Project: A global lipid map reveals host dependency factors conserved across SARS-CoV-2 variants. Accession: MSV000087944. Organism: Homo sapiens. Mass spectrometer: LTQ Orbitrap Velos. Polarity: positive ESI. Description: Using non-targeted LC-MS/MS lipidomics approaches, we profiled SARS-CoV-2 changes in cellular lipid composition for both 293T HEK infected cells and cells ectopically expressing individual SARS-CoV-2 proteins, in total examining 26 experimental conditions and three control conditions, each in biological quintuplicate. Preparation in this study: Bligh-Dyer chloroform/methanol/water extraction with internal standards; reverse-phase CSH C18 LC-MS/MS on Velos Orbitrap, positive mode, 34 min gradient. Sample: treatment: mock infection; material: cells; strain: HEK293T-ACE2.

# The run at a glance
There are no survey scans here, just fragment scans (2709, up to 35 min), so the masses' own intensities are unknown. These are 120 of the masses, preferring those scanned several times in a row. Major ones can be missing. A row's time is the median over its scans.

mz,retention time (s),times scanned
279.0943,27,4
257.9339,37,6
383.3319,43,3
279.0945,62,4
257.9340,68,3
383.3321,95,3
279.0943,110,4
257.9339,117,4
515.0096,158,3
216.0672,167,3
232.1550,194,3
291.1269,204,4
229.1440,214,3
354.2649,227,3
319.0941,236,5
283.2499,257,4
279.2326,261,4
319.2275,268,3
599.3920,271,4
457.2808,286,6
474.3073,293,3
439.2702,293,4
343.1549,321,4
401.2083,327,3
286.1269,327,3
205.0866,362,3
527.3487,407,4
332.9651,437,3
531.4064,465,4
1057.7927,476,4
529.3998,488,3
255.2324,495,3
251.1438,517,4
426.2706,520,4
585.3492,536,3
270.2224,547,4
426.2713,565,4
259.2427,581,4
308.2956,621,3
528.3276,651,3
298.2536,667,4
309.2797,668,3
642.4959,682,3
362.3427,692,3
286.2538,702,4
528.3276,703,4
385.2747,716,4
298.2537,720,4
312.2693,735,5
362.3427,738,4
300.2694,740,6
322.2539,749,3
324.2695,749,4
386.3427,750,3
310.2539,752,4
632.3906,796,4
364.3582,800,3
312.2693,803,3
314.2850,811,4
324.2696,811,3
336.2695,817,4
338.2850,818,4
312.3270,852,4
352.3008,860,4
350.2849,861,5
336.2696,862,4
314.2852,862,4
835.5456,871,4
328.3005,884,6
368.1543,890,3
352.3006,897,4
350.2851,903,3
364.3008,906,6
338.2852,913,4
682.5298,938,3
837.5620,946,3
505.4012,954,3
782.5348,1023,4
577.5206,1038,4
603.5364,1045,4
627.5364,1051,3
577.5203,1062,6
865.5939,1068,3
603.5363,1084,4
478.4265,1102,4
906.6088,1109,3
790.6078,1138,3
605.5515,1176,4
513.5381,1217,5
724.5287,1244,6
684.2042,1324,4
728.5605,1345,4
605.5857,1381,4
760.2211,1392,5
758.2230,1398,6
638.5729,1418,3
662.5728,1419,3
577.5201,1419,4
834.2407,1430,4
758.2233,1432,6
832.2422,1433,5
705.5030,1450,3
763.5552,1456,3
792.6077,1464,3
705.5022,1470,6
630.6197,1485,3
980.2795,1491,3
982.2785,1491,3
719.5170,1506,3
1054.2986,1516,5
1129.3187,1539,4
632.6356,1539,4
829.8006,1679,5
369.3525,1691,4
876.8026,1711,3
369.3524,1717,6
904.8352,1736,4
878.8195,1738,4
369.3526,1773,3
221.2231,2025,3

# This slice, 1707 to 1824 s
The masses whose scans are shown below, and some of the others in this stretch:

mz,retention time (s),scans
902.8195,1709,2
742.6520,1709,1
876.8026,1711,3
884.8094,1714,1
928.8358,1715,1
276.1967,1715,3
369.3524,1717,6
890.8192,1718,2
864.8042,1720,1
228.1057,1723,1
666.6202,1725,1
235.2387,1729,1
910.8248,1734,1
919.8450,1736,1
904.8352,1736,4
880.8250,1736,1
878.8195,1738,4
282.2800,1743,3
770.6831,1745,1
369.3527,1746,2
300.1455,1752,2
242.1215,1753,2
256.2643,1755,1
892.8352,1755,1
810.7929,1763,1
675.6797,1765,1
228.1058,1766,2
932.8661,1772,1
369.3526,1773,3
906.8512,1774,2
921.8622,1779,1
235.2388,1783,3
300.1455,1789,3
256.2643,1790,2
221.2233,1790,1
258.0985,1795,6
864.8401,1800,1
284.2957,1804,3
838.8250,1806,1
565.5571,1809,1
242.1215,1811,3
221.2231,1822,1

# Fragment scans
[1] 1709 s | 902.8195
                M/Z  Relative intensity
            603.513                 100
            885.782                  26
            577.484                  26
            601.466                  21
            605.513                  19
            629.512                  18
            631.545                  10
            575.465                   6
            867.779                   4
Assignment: The ion is C57H108NO6+. A better scan would help confirm this. Much of the strong signal is not assigned to this ion.

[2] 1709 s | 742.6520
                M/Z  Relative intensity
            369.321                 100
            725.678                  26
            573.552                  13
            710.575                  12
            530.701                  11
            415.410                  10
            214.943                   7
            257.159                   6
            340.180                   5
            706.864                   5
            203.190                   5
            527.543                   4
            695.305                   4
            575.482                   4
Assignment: Ion formula probably C51H84NO2+. A better scan would help confirm this. Much of the strong signal is not assigned to this ion.

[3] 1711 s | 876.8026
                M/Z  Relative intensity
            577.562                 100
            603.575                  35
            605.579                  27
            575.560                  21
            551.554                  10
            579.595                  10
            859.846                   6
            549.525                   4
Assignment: The ion is C55H106NO6+. A better scan would help confirm this.

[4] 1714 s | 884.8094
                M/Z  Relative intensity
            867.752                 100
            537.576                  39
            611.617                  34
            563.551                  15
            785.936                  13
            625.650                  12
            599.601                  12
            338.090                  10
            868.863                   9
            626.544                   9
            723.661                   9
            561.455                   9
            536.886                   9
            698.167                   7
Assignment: Ion formula probably C57H106NO5+. A better scan would help confirm this. Much of the strong signal is not assigned to this ion.

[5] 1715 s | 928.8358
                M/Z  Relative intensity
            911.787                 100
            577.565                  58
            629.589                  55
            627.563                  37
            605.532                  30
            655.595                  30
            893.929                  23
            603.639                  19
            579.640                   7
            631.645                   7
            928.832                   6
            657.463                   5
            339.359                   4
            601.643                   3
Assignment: Ion formula probably C59H110NO6+.

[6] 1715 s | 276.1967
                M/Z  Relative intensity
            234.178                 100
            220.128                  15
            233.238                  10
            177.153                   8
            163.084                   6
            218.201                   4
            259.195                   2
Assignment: The ion is C17H26NO2+. A better scan would help confirm this. Much of the strong signal is not assigned to this ion.

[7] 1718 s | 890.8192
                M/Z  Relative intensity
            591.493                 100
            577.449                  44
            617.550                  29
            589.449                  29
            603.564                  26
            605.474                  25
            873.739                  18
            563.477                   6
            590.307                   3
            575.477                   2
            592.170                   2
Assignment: Ion formula probably C56H108NO6+.

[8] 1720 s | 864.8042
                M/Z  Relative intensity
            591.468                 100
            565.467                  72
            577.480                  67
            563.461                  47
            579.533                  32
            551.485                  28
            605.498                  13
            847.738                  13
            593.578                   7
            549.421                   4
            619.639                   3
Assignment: The ion is C54H106NO6+. A better scan would help confirm this. Much of the strong signal is not assigned to this ion.

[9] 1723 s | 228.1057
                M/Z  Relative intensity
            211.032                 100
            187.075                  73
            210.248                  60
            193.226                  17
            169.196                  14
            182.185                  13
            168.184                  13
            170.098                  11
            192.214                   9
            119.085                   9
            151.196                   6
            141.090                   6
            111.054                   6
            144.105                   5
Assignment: Fragments with one fitting formula: 119.085 C9H11+.

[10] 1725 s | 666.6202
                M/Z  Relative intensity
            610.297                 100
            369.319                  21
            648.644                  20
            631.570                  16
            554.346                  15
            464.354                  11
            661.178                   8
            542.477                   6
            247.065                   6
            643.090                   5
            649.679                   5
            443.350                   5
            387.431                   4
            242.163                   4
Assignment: Ion formula probably C45H80NO2+. A better scan would help confirm this.

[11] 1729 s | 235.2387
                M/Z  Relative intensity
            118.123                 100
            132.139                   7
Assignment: Ion formula probably C12H31N2O2+.
Annotated peaks:
  118.123 C6H16NO+
  132.139 C7H18NO+

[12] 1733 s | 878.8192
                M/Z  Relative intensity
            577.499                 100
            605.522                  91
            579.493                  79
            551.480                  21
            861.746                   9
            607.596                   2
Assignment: Ion formula probably C55H108NO6+. A better scan would help confirm this. Much of the strong signal is not assigned to this ion.

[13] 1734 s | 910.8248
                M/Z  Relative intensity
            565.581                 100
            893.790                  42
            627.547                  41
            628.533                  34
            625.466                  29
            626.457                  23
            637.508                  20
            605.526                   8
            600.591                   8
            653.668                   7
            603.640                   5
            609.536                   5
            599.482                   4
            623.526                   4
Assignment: Ion formula probably C59H108NO5+.

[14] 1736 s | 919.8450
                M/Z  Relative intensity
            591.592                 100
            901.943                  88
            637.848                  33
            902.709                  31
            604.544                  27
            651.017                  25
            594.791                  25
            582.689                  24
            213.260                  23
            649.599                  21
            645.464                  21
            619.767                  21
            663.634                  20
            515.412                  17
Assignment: Ion formula probably C57H111N2O6+. Another ion of the same compound would help confirm this.

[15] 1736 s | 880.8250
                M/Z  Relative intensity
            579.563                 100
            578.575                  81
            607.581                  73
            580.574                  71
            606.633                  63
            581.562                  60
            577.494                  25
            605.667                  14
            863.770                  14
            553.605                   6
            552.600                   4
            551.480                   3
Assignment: Ion formula probably C55H108NO6+. The selected precursor is its M+2 isotope peak.

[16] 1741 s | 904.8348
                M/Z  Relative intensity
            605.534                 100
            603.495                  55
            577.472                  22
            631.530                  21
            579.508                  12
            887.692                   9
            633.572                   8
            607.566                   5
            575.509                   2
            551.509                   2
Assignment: The ion is C57H110NO6+. A better scan would help confirm this.

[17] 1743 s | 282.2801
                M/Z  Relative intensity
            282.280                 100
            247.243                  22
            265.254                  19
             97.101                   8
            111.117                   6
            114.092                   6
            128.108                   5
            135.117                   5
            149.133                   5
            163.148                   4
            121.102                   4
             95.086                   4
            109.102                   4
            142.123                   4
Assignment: A weak lead: FA 18:1 amide, C18H35NO, [M+H]+.
Annotated peaks:
  95.086 C7H11+
  97.101 C7H13+
  109.102 C8H13+
  111.117 C8H15+
  114.092 C6H12NO+
  121.102 C9H13+
  128.108 C7H14NO+
  135.117 C10H15+
  142.123 C8H16NO+
  149.133 C11H17+
  247.243 C18H31+
  265.254 C18H33O+
  282.280 precursor

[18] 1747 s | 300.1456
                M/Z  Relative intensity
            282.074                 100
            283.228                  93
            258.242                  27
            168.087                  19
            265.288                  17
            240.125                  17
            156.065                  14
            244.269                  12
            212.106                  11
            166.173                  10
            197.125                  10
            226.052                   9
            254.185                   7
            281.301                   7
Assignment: Losses from the precursor: C2H4O2 to 240.125.

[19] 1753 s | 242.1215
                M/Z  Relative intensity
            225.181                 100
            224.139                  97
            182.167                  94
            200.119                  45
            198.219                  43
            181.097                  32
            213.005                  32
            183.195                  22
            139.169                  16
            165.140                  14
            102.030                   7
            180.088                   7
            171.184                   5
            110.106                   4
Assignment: Ion formula probably C12H20NO2S+. A better scan would help confirm this. Much of the strong signal is not assigned to this ion.

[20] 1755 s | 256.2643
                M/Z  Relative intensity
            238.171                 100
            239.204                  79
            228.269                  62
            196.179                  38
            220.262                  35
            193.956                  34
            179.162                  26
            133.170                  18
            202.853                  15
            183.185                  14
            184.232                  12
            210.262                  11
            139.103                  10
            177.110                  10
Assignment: Ion formula probably C16H34NO+. A better scan would help confirm this. Much of the strong signal is not assigned to this ion.

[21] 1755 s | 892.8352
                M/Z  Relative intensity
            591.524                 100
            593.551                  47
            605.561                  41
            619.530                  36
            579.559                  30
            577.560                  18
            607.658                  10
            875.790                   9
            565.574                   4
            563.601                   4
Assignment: The ion is C56H110NO6+. Likely class: Glycerolipids.
Annotated peaks:
  591.524 C37H69NO4+•
  593.551 C38H73O4+

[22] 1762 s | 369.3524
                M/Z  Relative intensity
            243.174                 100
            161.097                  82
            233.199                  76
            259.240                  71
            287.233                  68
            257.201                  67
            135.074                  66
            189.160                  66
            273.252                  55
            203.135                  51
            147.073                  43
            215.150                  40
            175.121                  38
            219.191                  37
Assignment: Ion formula probably C27H45+. A better scan would help confirm this. Much of the strong signal is not assigned to this ion.

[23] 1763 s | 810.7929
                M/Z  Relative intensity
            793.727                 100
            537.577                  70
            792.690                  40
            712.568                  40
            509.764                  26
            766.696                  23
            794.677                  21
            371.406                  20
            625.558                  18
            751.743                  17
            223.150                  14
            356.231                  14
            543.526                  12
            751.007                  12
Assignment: Ion formula probably C51H104NO5+. A better scan would help confirm this. Much of the strong signal is not assigned to this ion.

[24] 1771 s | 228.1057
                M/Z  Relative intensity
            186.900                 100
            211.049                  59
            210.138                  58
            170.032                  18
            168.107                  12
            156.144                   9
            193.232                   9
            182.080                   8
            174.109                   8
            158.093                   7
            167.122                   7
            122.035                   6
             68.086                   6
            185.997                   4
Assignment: Fragments with one fitting formula: 158.093 C6H12N3O2+.

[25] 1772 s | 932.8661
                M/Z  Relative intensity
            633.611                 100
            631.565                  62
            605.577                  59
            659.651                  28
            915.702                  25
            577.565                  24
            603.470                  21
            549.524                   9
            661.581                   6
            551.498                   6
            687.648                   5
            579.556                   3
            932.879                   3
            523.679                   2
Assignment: The ion is C59H114NO6+.

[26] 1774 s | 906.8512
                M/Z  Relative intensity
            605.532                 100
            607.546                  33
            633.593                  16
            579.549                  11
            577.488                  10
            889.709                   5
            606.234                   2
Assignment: Ion formula probably C57H112NO6+. A better scan would help confirm this.

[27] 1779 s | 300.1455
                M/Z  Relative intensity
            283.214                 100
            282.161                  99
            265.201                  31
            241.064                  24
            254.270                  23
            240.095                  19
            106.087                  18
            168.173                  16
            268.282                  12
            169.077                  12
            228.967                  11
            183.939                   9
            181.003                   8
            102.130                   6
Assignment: Fragments with one fitting formula: 169.077 C11H9N2+, 106.087 C4H12NO2+.

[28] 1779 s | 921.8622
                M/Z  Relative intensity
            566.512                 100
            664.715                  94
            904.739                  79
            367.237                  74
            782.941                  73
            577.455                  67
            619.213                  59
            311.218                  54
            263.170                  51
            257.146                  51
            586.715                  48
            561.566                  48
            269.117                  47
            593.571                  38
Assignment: Ion formula probably C57H113N2O6+. Another ion of the same compound would help confirm this.

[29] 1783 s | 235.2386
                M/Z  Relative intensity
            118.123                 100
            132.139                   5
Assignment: The ion is C12H31N2O2+. A better scan would help confirm this.
Annotated peaks:
  118.123 C6H16NO+
  132.139 C7H18NO+

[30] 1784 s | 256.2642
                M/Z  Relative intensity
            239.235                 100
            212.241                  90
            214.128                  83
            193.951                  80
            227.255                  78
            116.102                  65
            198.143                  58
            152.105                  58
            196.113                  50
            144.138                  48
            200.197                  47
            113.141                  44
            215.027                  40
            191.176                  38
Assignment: Ion formula probably C16H34NO+. Much of the strong signal is not assigned to this ion.

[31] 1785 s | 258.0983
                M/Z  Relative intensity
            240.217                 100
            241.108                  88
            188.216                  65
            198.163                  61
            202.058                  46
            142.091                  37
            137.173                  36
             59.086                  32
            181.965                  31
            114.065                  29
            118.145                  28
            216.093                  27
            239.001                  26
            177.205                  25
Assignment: Fragments with one fitting formula: 59.086 C4H11+.

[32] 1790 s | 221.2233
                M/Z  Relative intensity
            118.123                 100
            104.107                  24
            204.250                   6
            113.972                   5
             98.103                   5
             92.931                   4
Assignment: Fragments with one fitting formula: 118.123 C6H16NO+, 104.107 C5H14NO+. Possible markers: 104.107 (choline).

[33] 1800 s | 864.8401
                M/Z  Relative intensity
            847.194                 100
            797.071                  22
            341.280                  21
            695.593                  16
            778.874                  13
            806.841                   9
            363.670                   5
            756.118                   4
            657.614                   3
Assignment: Ion formula probably C55H110NO5+. A better scan would help confirm this. Much of the strong signal is not assigned to this ion.

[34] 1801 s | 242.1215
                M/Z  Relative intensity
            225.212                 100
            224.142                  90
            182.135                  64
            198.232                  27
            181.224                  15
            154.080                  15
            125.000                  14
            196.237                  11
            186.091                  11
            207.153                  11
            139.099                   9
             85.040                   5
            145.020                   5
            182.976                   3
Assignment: Ion formula probably C12H20NO2S+. A better scan would help confirm this. Much of the strong signal is not assigned to this ion.

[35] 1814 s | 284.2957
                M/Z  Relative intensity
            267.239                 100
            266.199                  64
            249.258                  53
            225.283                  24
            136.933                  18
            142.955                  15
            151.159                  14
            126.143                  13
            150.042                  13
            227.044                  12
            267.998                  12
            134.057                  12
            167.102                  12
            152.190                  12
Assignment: Ion formula probably C18H38NO+. Much of the strong signal is not assigned to this ion.

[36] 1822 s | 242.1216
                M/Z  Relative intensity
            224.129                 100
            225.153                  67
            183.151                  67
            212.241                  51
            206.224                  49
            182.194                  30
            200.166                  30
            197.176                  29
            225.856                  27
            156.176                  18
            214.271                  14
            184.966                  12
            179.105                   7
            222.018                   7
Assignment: Ion formula probably C12H20NO2S+. A better scan would help confirm this. Much of the strong signal is not assigned to this ion.

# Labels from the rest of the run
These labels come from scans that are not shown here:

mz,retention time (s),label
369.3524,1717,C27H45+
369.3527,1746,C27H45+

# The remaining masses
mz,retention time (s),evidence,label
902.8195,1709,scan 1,probably C57H108NO6+ (the spectrum may be mixed)
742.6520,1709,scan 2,tentatively C51H84NO2+ (the spectrum may be mixed)
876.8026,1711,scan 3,probably C55H106NO6+
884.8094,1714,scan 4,tentatively C57H106NO5+ (the spectrum may be mixed)
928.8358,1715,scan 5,tentatively C59H110NO6+
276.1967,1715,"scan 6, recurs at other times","probably C17H26NO2+ (the spectrum may be mixed) (perhaps background, or a peak's tail)"
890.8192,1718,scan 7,tentatively C56H108NO6+
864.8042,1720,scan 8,probably C54H106NO6+ (the spectrum may be mixed)
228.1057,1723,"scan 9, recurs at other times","unlabelled (perhaps background, or a peak's tail)"
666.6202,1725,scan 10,tentatively C45H80NO2+
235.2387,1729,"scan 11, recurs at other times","tentatively C12H31N2O2+ (perhaps background, or a peak's tail)"
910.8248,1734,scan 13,tentatively C59H108NO5+
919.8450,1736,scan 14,tentatively C57H111N2O6+
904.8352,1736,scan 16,probably C57H110NO6+
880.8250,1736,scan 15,perhaps an isotope peak of C55H108NO6+
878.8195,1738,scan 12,tentatively C55H108NO6+ (the spectrum may be mixed)
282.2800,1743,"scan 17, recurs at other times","tentatively FA 18:1 amide, C18H35NO [M+H]+, usually a lab contaminant (perhaps background, or a peak's tail)"
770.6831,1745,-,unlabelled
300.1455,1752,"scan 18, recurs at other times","unlabelled (perhaps background, or a peak's tail)"
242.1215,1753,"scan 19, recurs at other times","tentatively C12H20NO2S+ (the spectrum may be mixed) (perhaps background, or a peak's tail)"
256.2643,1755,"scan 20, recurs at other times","tentatively C16H34NO+ (the spectrum may be mixed) (perhaps background, or a peak's tail)"
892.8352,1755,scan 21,C56H110NO6+
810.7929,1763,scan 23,tentatively C51H104NO5+ (the spectrum may be mixed)
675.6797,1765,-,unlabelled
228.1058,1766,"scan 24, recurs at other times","unlabelled (perhaps background, or a peak's tail)"
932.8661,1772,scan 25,probably C59H114NO6+
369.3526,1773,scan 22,tentatively C27H45+ (the spectrum may be mixed)
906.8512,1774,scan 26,tentatively C57H112NO6+
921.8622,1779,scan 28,tentatively C57H113N2O6+
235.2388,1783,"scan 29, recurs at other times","probably C12H31N2O2+ (perhaps background, or a peak's tail)"
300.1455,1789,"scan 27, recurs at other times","unlabelled (perhaps background, or a peak's tail)"
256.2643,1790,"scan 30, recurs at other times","tentatively C16H34NO+ (the spectrum may be mixed) (perhaps background, or a peak's tail)"
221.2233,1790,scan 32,unlabelled
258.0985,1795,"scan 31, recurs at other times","unlabelled (perhaps background, or a peak's tail)"
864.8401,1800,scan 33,tentatively C55H110NO5+ (the spectrum may be mixed)
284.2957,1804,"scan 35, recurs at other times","tentatively C18H38NO+ (the spectrum may be mixed) (perhaps background, or a peak's tail)"
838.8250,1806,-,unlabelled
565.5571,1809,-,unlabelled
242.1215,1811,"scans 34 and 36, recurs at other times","tentatively C12H20NO2S+ (the spectrum may be mixed) (perhaps background, or a peak's tail)"
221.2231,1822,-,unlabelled